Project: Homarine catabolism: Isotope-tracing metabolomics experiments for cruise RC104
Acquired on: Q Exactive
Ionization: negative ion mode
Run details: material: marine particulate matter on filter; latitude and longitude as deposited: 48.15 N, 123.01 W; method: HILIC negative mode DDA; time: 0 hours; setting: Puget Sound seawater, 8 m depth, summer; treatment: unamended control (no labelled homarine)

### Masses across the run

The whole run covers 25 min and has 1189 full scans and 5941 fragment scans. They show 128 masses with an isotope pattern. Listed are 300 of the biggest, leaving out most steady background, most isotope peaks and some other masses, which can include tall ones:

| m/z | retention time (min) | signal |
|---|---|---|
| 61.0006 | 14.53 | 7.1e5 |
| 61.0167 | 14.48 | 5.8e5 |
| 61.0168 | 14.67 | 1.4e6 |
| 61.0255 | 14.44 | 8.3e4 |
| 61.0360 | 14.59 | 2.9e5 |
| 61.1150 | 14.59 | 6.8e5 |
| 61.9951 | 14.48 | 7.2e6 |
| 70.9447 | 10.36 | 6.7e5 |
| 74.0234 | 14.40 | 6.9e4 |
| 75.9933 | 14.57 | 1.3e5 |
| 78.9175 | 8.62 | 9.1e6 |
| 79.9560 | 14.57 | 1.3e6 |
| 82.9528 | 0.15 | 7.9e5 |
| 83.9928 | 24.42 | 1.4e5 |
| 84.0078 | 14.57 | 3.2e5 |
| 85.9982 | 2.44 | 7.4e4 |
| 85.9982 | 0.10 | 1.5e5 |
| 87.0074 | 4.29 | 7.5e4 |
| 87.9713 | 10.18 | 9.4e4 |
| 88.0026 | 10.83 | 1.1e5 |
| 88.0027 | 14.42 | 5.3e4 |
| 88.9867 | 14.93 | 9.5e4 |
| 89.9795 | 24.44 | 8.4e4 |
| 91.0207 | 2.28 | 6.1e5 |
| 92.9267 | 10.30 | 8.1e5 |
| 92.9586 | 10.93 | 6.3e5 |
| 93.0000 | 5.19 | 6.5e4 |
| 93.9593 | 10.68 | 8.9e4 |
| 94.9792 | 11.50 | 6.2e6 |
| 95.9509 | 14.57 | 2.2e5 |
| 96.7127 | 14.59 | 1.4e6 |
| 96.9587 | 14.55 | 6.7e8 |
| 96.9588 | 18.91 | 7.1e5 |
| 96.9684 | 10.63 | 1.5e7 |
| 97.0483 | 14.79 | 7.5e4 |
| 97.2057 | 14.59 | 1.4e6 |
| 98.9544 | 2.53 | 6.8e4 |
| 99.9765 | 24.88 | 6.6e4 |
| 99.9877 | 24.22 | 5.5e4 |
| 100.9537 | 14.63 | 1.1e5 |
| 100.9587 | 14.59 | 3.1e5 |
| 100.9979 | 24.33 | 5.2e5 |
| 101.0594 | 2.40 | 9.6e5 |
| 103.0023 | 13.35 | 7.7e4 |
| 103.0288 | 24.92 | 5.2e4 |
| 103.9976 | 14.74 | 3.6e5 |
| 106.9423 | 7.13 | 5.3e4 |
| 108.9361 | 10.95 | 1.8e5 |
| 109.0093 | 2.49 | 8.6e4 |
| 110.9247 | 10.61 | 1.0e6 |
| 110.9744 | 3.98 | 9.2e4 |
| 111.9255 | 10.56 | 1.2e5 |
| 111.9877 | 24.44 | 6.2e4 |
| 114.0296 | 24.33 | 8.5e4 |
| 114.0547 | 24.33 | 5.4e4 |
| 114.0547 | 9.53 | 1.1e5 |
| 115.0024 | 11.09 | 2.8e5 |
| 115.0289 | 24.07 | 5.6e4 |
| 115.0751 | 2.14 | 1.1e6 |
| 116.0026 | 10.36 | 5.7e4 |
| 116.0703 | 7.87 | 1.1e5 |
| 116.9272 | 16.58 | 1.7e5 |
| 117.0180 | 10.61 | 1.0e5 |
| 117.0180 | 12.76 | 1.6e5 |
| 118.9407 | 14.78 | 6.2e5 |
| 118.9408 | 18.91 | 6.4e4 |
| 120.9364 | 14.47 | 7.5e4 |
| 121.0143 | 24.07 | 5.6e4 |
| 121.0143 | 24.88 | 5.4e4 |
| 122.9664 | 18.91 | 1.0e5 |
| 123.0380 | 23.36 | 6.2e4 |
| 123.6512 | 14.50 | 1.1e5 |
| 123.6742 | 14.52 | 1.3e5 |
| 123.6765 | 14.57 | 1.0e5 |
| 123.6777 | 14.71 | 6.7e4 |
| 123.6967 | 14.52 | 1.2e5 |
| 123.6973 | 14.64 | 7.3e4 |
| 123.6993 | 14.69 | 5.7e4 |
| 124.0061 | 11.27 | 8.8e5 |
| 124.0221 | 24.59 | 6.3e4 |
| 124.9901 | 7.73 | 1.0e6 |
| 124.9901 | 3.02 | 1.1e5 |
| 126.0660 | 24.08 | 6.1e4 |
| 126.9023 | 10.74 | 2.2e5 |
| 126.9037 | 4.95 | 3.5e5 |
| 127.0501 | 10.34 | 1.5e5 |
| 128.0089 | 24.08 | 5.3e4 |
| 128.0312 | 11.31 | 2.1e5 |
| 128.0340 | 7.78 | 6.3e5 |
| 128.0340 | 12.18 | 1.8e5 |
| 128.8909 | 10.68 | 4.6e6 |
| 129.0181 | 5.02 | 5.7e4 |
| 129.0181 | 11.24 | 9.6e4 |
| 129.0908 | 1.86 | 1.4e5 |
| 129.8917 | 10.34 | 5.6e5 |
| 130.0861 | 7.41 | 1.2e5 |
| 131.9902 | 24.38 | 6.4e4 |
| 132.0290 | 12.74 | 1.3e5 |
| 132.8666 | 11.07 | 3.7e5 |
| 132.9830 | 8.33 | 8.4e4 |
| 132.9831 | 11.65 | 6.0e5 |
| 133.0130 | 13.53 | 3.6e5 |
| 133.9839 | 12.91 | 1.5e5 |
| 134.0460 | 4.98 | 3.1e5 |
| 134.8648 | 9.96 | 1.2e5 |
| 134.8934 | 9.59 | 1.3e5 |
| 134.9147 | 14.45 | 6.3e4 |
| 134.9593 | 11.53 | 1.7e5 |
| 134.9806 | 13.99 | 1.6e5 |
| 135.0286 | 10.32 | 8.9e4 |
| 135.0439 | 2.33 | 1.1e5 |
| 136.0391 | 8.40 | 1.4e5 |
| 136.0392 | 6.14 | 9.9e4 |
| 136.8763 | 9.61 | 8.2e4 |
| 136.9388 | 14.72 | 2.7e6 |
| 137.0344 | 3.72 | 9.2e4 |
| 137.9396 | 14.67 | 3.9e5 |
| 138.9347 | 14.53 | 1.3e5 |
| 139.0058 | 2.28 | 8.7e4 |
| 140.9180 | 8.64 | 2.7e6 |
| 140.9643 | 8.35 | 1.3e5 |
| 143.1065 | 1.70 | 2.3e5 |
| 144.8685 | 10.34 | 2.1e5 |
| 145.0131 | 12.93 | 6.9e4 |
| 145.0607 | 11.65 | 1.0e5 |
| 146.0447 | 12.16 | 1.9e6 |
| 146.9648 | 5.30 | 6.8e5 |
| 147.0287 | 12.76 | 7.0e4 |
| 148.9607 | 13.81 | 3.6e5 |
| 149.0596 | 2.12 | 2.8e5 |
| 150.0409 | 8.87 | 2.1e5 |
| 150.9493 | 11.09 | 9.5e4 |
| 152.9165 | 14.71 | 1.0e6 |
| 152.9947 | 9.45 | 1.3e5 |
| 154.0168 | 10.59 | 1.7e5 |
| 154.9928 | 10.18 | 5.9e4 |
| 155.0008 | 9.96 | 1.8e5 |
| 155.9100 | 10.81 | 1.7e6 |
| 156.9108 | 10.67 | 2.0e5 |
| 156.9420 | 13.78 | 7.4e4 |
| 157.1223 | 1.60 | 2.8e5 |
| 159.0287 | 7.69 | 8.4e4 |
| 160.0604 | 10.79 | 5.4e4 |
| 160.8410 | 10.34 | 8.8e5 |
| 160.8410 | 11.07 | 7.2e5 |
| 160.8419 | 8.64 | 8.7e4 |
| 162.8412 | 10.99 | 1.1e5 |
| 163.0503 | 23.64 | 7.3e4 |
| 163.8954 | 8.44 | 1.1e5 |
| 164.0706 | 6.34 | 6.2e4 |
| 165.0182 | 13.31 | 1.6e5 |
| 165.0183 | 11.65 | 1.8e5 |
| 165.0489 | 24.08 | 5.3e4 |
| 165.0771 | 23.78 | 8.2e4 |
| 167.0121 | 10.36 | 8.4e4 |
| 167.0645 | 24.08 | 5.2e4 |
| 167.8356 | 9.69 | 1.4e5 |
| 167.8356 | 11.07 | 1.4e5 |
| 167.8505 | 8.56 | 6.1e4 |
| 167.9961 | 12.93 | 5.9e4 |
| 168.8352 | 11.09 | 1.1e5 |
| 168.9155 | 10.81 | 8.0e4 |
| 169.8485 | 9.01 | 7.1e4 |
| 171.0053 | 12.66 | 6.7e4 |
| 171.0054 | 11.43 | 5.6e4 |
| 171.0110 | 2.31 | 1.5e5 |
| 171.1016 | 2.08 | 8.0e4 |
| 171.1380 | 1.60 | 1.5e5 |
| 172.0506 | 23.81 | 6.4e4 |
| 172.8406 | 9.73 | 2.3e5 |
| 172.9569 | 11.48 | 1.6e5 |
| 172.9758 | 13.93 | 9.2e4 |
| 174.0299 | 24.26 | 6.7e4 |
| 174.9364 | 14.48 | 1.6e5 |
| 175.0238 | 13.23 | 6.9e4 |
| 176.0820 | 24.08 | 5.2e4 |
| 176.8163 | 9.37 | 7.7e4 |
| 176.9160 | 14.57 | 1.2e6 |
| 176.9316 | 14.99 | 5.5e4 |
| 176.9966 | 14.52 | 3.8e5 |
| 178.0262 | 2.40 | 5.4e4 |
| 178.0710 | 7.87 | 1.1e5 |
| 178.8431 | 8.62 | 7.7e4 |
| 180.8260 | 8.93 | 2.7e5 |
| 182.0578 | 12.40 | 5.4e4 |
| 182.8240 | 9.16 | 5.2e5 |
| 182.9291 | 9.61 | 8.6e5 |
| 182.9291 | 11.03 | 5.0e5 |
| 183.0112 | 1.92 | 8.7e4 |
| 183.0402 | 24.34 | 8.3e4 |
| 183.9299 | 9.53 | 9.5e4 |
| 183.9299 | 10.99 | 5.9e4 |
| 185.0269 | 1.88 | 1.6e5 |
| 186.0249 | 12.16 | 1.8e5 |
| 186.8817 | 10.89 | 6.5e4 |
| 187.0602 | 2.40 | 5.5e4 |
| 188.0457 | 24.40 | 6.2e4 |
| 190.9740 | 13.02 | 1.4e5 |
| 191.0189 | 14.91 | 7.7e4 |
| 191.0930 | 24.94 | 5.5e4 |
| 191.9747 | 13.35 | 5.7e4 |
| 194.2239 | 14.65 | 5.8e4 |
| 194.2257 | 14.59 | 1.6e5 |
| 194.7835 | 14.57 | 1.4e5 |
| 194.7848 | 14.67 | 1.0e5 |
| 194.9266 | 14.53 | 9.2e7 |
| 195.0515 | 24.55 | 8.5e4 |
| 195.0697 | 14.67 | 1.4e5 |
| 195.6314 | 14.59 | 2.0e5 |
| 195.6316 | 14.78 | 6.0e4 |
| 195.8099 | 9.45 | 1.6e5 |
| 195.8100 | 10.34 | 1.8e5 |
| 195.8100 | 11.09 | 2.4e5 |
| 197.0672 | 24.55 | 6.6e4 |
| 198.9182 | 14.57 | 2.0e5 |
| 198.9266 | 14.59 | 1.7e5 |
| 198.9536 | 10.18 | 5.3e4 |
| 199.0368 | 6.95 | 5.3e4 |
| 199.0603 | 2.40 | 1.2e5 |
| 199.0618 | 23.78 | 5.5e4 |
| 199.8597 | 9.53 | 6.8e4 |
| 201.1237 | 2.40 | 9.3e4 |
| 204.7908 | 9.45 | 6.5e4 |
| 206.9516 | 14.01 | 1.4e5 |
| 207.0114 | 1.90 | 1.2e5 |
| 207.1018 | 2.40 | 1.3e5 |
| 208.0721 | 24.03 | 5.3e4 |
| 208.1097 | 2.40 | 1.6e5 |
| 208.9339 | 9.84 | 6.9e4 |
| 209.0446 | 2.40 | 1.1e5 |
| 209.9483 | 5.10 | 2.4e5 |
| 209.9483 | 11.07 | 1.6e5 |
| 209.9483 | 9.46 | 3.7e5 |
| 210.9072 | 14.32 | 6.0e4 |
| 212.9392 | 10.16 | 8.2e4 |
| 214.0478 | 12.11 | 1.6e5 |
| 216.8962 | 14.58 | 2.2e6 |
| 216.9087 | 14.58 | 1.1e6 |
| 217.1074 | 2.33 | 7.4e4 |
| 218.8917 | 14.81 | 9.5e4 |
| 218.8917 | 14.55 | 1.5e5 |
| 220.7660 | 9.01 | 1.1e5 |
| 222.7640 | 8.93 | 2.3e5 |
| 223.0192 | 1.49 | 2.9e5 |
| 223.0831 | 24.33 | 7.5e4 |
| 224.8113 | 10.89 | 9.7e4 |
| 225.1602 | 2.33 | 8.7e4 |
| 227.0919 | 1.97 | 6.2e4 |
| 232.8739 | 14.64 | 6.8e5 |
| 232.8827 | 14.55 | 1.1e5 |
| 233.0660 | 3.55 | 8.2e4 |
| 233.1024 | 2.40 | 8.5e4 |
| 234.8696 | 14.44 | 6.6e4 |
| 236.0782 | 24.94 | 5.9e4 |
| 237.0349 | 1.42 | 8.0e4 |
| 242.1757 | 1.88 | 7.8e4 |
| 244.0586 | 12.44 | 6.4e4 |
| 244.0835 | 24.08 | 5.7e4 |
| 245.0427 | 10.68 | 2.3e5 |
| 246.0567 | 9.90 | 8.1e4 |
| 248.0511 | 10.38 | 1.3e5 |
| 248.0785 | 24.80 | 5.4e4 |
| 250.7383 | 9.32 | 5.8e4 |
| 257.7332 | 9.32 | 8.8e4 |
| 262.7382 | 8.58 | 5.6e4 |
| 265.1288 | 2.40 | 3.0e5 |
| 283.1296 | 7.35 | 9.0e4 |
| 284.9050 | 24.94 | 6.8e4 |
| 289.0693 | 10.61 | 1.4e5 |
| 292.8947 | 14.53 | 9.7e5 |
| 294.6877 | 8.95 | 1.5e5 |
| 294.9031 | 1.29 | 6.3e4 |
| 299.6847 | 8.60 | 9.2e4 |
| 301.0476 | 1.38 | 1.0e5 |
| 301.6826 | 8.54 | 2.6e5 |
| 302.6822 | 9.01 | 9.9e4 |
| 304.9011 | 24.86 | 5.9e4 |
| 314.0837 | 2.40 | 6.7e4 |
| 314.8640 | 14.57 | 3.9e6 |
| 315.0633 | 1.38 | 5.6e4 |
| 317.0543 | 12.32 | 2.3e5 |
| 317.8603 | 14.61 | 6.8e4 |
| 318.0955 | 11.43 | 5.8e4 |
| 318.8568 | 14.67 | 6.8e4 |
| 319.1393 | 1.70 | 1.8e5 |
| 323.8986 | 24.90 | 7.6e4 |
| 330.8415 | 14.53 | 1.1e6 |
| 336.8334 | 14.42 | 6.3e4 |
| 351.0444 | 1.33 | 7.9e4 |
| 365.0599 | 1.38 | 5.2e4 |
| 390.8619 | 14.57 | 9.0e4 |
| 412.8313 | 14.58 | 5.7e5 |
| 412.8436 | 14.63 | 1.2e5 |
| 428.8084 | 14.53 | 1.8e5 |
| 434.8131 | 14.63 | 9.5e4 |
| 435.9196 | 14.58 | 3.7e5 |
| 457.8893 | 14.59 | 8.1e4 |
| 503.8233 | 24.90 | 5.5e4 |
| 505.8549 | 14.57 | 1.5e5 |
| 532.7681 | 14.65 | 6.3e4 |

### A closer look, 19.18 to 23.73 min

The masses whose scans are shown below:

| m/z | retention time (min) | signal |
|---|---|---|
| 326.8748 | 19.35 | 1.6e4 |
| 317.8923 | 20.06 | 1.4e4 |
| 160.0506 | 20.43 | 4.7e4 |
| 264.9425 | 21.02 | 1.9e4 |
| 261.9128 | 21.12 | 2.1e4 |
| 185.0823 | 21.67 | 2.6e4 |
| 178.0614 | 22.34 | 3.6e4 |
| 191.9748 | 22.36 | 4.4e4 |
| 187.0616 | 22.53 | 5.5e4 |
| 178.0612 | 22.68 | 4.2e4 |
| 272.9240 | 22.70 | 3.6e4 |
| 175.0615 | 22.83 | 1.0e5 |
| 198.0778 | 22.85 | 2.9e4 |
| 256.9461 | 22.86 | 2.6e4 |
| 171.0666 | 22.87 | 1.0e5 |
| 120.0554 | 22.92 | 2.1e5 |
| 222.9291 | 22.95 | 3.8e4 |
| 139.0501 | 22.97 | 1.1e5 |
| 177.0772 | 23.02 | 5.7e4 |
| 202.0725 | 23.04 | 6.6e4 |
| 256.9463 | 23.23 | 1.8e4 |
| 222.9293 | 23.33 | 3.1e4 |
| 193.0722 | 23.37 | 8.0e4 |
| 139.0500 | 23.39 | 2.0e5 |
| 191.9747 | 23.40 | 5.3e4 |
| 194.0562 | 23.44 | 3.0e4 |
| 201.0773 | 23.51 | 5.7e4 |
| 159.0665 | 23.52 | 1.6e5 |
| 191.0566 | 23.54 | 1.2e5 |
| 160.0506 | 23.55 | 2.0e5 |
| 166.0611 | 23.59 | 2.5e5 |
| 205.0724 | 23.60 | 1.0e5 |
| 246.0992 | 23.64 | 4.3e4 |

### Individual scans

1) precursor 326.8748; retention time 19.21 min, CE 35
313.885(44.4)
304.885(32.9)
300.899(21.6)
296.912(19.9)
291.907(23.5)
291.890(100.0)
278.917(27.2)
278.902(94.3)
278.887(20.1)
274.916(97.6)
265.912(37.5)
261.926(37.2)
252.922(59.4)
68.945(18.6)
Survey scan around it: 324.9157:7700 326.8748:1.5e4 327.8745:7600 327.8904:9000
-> Likely inorganic or metal-containing ion.

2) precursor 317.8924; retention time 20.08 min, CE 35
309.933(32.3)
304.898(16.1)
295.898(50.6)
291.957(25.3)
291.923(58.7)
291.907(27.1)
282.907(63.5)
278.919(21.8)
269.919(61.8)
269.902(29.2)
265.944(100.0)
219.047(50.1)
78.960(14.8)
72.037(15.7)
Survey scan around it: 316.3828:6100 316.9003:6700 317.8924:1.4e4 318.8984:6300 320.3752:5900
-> Likely inorganic or metal-containing ion.

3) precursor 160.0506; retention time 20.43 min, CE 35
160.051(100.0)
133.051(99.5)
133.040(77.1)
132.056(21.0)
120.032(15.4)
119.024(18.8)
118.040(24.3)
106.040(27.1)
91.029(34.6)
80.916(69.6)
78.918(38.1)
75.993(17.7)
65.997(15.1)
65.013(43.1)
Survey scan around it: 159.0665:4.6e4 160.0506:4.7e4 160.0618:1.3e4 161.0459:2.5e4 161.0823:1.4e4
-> Mass differences fit HCN to 133.040, CO to 132.056, C2H2O to 118.040. Formula: undetermined. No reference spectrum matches.

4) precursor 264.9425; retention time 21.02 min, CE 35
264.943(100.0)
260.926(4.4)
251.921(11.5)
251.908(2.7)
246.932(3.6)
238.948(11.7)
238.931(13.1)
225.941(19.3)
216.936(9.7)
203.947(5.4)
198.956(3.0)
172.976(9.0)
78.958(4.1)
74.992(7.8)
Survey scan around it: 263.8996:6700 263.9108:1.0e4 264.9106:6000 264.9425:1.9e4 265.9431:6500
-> Likely inorganic or metal-containing ion.

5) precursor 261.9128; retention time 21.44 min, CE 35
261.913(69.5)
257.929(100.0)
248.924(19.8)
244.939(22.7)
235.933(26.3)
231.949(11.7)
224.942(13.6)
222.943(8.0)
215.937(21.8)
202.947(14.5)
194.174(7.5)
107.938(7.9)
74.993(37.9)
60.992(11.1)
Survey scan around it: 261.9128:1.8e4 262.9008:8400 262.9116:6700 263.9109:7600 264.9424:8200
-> Likely inorganic or metal-containing ion.

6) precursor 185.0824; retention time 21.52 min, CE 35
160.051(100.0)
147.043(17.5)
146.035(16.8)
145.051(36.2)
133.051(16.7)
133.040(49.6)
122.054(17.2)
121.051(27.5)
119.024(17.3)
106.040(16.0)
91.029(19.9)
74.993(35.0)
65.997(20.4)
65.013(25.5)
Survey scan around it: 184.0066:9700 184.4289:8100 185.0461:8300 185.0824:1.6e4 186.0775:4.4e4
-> Small ions: 145.051 C6H9O4-, 133.051 C5H9O4-. Formula: undetermined. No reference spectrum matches.

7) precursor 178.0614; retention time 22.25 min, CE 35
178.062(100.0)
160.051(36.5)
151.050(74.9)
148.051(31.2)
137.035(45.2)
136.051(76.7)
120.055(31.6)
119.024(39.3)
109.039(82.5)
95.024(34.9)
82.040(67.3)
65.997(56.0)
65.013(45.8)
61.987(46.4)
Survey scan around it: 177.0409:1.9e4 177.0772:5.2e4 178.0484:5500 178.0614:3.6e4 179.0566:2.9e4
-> Best ion formula, uncertain: C8H8N3O2-. This scan alone may not settle the call.

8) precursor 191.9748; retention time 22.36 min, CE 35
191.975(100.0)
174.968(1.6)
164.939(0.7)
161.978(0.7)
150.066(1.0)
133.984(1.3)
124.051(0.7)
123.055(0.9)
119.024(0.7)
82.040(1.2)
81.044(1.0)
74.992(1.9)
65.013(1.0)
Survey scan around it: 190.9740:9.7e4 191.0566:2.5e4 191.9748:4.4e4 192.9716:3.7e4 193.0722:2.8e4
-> Likely inorganic or metal-containing ion. This scan alone may not settle the call.

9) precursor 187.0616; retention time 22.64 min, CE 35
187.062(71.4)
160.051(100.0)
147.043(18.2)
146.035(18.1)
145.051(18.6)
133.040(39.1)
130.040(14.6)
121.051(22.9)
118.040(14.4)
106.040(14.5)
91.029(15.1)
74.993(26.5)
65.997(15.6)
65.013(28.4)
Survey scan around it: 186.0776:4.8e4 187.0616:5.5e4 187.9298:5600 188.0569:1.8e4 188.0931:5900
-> Mass differences fit HCN to 160.051, C2H2O to 145.051. Small ions: 145.051 C6H9O4-, 121.051 C4H9O4-. Formula: undetermined. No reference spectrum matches.

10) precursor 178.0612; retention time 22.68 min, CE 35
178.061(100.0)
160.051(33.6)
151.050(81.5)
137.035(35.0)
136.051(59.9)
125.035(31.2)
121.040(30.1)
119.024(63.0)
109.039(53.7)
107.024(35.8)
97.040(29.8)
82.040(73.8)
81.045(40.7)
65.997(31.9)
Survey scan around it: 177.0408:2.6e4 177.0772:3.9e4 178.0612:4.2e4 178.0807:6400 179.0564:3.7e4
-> Mass differences fit H2O to 160.051, HCN to 151.050, C2H2O to 136.051. Formula: undetermined. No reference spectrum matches.

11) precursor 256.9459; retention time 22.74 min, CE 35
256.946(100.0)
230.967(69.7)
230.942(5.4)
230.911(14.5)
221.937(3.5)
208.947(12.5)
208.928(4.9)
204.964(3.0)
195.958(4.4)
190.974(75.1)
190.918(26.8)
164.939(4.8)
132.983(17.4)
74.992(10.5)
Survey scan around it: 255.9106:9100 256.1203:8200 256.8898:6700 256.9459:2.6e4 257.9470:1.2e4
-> Likely inorganic or metal-containing ion.

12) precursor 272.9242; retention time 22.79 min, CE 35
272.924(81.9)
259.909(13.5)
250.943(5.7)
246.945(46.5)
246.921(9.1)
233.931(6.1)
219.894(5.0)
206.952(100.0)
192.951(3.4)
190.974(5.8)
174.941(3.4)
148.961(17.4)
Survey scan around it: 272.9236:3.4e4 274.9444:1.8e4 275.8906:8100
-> Likely inorganic or metal-containing ion.

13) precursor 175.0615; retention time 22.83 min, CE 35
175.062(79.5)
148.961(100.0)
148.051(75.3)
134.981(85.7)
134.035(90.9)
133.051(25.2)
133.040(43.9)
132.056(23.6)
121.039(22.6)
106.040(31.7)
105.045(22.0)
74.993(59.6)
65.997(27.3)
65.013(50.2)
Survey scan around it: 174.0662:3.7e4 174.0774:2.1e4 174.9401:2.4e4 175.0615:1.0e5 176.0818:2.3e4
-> Best ion formula, uncertain: C7H11O5-. Some main peaks are unassigned, so the spectrum may be mixed.

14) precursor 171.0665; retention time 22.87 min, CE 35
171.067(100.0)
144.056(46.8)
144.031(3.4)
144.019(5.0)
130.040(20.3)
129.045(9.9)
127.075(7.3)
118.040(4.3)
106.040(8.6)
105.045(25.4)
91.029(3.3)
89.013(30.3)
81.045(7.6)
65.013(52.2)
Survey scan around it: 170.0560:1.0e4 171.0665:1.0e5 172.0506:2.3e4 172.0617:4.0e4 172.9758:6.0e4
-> Mass differences fit HCN to 144.056. Formula: undetermined. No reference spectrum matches.

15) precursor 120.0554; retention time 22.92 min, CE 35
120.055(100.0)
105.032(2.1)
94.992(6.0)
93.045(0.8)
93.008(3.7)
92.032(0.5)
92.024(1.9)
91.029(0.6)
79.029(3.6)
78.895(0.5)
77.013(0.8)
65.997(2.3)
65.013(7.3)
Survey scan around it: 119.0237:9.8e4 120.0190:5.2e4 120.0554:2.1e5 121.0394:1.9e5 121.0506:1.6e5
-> Mass differences fit HCN to 93.045, C2H4 to 92.024. Formula: undetermined. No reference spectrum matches.

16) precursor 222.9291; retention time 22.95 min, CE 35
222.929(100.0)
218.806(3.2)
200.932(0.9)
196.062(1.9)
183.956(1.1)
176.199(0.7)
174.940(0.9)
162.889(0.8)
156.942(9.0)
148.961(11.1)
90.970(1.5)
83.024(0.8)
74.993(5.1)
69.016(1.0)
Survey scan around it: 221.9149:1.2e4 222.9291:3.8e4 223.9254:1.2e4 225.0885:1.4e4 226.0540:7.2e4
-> Likely inorganic or metal-containing ion.

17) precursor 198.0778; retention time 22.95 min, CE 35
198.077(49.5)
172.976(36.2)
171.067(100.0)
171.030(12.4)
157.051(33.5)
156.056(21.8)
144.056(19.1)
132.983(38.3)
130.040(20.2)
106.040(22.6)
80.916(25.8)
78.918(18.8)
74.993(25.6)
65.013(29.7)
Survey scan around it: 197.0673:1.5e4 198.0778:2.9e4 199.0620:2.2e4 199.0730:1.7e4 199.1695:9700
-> Mass differences fit HCN to 171.067. Small ions: 171.067 C8H11O4-, 157.051 C7H9O4-. Formula: undetermined. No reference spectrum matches.

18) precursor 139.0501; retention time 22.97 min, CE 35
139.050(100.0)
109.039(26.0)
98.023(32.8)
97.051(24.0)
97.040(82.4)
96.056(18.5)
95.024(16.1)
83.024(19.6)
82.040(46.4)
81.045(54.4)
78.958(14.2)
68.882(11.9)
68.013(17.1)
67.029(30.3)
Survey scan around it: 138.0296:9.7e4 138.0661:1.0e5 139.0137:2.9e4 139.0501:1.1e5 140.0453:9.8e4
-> Mass differences fit CH2O to 109.039, C2H2O to 97.040. Formula: undetermined. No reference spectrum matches.

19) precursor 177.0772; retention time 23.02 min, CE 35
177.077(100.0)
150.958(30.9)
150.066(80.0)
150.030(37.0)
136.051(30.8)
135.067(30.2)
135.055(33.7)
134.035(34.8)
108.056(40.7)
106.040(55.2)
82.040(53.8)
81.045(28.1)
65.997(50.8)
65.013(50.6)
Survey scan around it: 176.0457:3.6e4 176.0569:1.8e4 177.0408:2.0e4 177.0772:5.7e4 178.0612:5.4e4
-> Best ion formula, uncertain: C8H9N4O-. Another ion of the same compound would help confirm this.

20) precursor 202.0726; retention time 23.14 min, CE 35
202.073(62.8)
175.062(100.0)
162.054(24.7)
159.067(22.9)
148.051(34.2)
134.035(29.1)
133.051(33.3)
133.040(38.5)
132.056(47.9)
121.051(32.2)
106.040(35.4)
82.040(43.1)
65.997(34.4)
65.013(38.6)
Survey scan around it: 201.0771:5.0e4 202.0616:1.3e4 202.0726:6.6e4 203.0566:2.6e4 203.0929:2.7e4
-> Mass differences fit HCN to 175.062, HNCO to 159.067. Small ions: 159.067 C7H11O4-, 133.051 C5H9O4-, 121.051 C4H9O4-. Formula: undetermined. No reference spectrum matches.

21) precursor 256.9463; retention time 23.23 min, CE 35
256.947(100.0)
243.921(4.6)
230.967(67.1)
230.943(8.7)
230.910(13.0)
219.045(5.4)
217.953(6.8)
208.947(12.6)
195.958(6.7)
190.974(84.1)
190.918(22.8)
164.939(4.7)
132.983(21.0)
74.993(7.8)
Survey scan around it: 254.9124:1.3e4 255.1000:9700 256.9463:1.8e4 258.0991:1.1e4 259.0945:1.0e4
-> Likely inorganic or metal-containing ion.

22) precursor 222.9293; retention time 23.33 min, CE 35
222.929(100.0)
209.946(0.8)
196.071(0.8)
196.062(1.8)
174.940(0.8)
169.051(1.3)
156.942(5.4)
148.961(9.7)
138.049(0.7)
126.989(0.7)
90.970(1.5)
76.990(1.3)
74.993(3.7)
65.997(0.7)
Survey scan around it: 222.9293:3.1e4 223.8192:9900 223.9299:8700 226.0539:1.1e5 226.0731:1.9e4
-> Likely inorganic or metal-containing ion.

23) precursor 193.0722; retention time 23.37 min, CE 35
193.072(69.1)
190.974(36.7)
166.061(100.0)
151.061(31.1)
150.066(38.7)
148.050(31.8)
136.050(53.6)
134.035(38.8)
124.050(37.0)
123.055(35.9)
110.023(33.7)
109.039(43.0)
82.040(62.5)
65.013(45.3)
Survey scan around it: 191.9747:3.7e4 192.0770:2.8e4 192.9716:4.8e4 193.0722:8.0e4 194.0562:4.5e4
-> Best ion formula, uncertain: C7H13O6-. Another ion of the same compound would help confirm this.

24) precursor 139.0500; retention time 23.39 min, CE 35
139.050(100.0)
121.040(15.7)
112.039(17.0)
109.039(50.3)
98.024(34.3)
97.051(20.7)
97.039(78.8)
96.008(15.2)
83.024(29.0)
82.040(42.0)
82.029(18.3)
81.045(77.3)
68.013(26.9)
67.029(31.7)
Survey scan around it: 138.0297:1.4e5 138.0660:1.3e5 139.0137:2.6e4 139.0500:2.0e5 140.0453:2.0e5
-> Mass differences fit H2O to 121.040, HCN to 112.039, CH2O to 109.039, C2H2O to 97.039. Formula: undetermined. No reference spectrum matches.

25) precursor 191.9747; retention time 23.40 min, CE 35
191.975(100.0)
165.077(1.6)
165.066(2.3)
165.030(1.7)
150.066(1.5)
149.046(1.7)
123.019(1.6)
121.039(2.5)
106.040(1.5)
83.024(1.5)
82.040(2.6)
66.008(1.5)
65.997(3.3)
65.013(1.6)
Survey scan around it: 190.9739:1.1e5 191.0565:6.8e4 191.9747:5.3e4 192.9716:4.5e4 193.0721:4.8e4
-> Formula: undetermined. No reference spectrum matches. The spectrum may be mixed.

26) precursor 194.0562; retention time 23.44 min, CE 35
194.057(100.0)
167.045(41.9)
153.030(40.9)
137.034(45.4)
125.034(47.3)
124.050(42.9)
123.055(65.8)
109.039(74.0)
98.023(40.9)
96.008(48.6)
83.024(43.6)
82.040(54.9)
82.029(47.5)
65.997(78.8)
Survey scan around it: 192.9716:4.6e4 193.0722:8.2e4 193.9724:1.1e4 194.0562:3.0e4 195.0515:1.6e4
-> Best ion formula, uncertain: C8H8N3O3-. This scan alone may not settle the call.

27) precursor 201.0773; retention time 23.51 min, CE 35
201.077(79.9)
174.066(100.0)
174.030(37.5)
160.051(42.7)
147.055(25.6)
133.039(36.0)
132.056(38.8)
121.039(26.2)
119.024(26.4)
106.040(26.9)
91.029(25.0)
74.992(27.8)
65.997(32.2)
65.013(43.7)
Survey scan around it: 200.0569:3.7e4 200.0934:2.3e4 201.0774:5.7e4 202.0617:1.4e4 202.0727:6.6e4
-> Mass differences fit HCN to 174.066. Formula: undetermined. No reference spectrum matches.

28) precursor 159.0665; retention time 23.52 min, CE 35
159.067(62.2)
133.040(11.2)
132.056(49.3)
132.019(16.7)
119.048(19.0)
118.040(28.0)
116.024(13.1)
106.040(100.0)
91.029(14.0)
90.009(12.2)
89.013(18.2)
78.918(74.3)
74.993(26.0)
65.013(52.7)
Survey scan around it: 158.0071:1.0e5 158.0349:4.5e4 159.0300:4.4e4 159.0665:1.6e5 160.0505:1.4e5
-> Mass differences fit HCN to 132.056. Formula: undetermined. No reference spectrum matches.

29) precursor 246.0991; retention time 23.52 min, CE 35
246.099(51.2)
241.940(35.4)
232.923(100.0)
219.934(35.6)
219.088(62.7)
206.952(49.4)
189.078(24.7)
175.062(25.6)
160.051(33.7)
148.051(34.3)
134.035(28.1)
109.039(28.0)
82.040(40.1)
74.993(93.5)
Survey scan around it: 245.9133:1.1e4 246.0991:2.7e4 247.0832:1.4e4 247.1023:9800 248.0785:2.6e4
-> Mass differences fit HCN to 219.088. Formula: undetermined. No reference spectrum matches.

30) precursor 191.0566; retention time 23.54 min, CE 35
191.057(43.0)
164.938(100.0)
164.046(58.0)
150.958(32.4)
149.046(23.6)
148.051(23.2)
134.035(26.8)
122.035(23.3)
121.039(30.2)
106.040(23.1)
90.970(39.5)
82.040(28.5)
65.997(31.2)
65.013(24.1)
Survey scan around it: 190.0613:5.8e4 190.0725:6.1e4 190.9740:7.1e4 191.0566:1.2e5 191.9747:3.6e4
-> Best ion formula, uncertain: C8H7N4O2-. Another ion of the same compound would help confirm this. The spectrum may be mixed.

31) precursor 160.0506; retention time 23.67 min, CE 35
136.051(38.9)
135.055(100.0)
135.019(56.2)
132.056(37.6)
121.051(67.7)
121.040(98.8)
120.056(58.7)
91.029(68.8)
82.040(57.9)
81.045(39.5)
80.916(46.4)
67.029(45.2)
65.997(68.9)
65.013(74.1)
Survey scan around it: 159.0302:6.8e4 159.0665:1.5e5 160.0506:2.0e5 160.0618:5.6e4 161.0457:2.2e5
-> Mass differences fit CO to 132.056. Formula: undetermined. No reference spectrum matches.

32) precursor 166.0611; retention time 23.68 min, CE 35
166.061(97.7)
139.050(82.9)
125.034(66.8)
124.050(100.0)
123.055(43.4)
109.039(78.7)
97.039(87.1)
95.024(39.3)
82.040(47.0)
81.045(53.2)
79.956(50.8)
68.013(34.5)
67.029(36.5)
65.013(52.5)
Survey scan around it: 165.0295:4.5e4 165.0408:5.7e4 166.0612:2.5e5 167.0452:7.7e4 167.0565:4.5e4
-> Mass differences fit HCN to 139.050, C2H2O to 124.050, HNCO to 123.055. Formula: undetermined. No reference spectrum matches.

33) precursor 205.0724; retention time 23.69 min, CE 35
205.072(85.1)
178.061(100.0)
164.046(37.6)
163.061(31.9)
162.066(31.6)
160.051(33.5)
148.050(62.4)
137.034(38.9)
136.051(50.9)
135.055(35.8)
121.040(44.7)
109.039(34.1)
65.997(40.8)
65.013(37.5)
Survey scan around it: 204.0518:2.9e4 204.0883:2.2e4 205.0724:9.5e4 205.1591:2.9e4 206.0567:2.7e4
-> Best ion formula, uncertain: C9H9N4O2-. Possibly formed in the source.

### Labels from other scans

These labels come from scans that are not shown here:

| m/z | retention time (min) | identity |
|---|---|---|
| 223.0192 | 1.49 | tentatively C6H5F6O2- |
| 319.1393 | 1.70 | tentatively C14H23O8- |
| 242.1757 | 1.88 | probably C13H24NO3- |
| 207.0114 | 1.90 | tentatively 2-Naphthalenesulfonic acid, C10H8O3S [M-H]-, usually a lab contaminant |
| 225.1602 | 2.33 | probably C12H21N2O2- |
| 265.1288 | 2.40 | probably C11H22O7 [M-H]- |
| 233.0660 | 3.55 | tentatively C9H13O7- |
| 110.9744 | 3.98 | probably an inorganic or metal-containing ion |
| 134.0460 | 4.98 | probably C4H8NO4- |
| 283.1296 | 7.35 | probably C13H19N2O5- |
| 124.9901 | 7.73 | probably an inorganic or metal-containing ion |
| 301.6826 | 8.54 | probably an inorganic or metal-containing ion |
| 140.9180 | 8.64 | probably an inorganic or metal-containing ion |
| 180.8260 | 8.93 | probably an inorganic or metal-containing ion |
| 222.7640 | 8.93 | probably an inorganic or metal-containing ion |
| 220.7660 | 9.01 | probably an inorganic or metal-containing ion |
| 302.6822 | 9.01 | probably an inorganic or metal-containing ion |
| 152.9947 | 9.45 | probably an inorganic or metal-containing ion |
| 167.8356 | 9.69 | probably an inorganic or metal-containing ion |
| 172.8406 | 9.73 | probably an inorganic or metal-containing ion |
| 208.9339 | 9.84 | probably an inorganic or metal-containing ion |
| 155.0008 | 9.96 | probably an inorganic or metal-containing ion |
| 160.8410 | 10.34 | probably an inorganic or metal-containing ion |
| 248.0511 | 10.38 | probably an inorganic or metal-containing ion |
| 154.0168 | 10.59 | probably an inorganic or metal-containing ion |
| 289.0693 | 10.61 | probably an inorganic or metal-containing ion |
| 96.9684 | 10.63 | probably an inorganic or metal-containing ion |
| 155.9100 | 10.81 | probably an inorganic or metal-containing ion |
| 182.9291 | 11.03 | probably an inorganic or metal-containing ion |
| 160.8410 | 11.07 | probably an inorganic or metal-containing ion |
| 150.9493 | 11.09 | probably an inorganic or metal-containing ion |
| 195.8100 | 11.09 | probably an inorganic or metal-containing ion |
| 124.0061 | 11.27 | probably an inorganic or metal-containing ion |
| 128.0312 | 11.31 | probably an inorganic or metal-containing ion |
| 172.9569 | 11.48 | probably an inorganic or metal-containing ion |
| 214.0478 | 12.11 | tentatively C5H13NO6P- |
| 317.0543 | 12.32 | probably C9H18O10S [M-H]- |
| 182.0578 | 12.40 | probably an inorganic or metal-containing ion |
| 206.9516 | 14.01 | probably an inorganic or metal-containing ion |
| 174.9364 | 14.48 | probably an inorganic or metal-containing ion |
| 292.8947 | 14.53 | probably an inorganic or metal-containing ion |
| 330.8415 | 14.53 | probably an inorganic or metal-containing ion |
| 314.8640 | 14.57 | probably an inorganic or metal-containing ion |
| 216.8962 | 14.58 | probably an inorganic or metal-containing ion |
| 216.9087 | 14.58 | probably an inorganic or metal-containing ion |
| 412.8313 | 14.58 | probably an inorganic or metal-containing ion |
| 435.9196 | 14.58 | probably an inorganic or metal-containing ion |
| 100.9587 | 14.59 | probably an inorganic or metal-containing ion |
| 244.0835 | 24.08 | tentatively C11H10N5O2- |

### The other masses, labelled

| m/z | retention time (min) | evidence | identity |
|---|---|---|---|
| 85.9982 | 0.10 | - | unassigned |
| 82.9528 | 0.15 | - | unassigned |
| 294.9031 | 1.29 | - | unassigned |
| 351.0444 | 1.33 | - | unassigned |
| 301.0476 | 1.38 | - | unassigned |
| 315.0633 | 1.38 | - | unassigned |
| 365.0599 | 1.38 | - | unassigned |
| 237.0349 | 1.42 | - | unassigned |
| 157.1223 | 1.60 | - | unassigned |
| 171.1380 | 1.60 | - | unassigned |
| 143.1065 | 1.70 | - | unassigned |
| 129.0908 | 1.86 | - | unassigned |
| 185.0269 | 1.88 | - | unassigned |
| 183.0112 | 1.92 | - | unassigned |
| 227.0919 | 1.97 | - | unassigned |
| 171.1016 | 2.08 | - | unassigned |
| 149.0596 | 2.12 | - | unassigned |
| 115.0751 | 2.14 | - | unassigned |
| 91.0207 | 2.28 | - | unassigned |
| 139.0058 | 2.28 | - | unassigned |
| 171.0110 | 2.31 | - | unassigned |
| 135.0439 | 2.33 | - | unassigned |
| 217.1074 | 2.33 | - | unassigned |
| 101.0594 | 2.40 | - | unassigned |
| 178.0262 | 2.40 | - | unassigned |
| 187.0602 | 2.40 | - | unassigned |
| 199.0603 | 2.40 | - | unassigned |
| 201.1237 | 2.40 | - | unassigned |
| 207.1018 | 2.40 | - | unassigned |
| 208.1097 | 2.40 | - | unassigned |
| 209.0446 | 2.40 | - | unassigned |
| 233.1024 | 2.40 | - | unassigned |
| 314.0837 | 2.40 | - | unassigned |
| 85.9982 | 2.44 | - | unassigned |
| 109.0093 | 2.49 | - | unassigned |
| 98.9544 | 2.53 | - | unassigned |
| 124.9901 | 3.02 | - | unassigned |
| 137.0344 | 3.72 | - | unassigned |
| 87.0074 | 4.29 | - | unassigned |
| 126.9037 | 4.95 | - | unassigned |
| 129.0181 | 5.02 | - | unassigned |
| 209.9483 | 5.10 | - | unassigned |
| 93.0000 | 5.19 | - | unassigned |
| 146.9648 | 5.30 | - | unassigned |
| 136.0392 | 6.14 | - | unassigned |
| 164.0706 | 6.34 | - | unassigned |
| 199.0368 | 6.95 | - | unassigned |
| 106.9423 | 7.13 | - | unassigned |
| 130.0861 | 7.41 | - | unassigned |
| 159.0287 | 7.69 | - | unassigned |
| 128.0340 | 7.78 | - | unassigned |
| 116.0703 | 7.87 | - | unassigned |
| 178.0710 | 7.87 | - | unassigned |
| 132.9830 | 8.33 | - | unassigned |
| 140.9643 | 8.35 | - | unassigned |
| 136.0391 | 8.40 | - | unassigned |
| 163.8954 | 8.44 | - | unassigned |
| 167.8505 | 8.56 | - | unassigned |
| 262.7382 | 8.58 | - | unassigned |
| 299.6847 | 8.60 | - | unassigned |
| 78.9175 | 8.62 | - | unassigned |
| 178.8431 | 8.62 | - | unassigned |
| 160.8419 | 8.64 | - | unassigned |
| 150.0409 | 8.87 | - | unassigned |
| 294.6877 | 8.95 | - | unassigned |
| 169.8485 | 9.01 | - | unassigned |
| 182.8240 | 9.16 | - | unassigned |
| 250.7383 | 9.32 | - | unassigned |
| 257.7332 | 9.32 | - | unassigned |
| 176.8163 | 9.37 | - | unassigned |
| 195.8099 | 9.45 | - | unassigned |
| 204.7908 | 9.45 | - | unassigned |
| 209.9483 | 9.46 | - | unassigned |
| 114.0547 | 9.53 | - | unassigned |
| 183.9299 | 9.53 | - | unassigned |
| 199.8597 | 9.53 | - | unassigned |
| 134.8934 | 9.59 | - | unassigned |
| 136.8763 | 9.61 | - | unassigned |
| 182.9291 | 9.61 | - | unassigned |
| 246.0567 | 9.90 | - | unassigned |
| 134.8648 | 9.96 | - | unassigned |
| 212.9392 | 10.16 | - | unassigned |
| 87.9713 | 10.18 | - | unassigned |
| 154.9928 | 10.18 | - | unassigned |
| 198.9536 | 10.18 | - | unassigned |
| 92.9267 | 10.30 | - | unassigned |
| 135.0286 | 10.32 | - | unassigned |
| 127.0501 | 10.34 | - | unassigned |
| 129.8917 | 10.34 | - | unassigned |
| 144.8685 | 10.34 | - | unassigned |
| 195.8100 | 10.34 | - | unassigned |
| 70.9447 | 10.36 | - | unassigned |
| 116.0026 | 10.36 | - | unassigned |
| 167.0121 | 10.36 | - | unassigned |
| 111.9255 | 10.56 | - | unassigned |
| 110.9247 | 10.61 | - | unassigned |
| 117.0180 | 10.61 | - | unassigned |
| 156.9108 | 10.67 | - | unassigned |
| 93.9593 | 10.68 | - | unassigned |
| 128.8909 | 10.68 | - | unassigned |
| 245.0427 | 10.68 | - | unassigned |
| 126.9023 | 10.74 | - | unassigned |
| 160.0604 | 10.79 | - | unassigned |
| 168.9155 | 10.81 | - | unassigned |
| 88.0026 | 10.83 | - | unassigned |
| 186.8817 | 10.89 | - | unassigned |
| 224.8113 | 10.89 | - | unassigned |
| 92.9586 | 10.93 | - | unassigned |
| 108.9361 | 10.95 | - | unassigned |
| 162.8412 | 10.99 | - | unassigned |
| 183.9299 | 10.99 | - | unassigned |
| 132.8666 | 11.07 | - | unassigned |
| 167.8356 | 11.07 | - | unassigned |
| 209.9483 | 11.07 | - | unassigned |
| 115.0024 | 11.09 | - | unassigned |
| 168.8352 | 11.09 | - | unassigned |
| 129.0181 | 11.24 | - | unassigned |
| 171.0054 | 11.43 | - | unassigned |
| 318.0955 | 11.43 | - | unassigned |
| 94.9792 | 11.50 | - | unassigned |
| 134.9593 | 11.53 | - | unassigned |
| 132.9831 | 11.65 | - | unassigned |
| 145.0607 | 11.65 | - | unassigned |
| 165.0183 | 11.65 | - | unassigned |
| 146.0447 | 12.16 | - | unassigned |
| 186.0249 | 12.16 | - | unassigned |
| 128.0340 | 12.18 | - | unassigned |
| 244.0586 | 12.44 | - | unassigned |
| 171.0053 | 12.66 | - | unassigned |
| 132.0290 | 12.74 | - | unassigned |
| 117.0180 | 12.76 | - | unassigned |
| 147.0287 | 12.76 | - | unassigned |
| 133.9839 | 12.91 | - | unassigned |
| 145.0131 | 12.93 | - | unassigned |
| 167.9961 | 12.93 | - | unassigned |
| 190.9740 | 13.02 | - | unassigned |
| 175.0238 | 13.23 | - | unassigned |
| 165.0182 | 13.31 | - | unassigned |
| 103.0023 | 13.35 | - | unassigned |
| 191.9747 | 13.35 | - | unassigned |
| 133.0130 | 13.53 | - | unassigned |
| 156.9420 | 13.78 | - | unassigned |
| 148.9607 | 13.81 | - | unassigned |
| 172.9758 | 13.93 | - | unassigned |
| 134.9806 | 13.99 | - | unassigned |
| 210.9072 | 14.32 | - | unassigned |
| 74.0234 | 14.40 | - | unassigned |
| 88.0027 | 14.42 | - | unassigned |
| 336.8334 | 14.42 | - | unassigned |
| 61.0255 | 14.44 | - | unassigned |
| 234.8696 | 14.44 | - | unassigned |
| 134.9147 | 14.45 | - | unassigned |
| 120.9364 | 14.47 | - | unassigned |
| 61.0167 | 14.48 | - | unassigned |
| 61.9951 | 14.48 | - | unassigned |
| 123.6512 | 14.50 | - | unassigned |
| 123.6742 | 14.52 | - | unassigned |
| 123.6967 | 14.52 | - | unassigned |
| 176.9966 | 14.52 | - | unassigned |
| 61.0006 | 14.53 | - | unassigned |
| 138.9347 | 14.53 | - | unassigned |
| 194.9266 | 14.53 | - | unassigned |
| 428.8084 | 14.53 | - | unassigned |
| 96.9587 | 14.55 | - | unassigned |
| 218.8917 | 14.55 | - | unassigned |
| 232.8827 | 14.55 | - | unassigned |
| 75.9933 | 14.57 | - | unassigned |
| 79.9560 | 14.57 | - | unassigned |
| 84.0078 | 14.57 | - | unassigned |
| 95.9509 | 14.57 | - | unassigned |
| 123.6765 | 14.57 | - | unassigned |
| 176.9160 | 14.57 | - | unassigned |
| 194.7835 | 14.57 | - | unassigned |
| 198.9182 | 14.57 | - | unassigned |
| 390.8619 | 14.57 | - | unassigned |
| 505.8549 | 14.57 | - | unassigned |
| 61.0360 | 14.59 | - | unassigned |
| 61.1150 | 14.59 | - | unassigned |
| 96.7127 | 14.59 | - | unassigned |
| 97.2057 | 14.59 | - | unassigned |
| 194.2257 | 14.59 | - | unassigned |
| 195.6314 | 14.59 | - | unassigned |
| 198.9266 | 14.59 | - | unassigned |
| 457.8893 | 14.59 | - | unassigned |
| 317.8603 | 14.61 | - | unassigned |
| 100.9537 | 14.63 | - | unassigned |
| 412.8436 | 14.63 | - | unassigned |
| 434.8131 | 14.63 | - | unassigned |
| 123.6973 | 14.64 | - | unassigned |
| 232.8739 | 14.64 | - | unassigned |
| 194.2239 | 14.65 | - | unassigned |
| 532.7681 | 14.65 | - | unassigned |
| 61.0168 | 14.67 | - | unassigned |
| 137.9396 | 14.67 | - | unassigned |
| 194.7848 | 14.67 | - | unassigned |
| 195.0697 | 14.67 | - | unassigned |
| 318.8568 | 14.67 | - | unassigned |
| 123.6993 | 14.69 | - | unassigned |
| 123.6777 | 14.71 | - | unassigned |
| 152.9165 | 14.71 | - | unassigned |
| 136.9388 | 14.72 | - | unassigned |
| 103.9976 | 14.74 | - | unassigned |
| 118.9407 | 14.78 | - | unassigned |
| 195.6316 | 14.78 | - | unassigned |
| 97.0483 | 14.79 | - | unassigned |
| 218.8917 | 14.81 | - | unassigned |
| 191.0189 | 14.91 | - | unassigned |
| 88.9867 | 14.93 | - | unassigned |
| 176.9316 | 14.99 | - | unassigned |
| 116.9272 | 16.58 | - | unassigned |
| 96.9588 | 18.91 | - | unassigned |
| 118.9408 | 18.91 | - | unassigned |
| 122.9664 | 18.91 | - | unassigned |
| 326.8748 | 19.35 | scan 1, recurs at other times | probably an inorganic or metal-containing ion (perhaps background, or a peak's tail) |
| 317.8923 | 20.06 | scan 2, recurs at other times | probably an inorganic or metal-containing ion (perhaps background, or a peak's tail) |
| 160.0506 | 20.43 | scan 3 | unassigned |
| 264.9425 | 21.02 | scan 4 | probably an inorganic or metal-containing ion |
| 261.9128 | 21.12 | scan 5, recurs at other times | probably an inorganic or metal-containing ion (perhaps background, or a peak's tail) |
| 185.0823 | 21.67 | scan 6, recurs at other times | unassigned (perhaps background, or a peak's tail) |
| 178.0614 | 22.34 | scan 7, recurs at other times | tentatively C8H8N3O2- (perhaps background, or a peak's tail) |
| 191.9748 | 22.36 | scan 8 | probably an inorganic or metal-containing ion |
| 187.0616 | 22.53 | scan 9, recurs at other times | unassigned (perhaps background, or a peak's tail) |
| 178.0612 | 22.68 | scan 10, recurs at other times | unassigned (perhaps background, or a peak's tail) |
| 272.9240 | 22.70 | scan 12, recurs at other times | probably an inorganic or metal-containing ion (perhaps background, or a peak's tail) |
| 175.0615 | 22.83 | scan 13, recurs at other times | tentatively C7H11O5- (the spectrum may be mixed) (perhaps background, or a peak's tail) |
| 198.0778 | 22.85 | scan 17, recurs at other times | unassigned (perhaps background, or a peak's tail) |
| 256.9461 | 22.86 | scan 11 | probably an inorganic or metal-containing ion |
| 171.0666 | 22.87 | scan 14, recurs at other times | unassigned (perhaps background, or a peak's tail) |
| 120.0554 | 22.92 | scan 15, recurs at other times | unassigned (perhaps background, or a peak's tail) |
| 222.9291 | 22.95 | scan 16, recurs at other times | probably an inorganic or metal-containing ion (perhaps background, or a peak's tail) |
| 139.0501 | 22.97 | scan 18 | unassigned |
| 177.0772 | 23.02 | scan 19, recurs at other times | tentatively C8H9N4O- (perhaps background, or a peak's tail) |
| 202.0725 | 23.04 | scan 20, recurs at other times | unassigned (perhaps background, or a peak's tail) |
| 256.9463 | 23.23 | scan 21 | probably an inorganic or metal-containing ion |
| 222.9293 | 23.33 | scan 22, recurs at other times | probably an inorganic or metal-containing ion (perhaps background, or a peak's tail) |
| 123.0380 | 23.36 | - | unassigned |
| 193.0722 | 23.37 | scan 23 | tentatively C7H13O6- |
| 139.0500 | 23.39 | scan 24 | unassigned |
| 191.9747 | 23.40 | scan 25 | unassigned |
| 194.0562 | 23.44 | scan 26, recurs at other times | tentatively C8H8N3O3- (perhaps background, or a peak's tail) |
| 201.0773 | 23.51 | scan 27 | unassigned |
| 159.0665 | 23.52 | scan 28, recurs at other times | unassigned (perhaps background, or a peak's tail) |
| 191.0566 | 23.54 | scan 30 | tentatively C8H7N4O2- (the spectrum may be mixed) |
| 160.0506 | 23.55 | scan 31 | unassigned |
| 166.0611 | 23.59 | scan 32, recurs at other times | unassigned (perhaps background, or a peak's tail) |
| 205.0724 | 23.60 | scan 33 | tentatively C9H9N4O2- |
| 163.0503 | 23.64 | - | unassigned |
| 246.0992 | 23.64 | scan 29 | unassigned |
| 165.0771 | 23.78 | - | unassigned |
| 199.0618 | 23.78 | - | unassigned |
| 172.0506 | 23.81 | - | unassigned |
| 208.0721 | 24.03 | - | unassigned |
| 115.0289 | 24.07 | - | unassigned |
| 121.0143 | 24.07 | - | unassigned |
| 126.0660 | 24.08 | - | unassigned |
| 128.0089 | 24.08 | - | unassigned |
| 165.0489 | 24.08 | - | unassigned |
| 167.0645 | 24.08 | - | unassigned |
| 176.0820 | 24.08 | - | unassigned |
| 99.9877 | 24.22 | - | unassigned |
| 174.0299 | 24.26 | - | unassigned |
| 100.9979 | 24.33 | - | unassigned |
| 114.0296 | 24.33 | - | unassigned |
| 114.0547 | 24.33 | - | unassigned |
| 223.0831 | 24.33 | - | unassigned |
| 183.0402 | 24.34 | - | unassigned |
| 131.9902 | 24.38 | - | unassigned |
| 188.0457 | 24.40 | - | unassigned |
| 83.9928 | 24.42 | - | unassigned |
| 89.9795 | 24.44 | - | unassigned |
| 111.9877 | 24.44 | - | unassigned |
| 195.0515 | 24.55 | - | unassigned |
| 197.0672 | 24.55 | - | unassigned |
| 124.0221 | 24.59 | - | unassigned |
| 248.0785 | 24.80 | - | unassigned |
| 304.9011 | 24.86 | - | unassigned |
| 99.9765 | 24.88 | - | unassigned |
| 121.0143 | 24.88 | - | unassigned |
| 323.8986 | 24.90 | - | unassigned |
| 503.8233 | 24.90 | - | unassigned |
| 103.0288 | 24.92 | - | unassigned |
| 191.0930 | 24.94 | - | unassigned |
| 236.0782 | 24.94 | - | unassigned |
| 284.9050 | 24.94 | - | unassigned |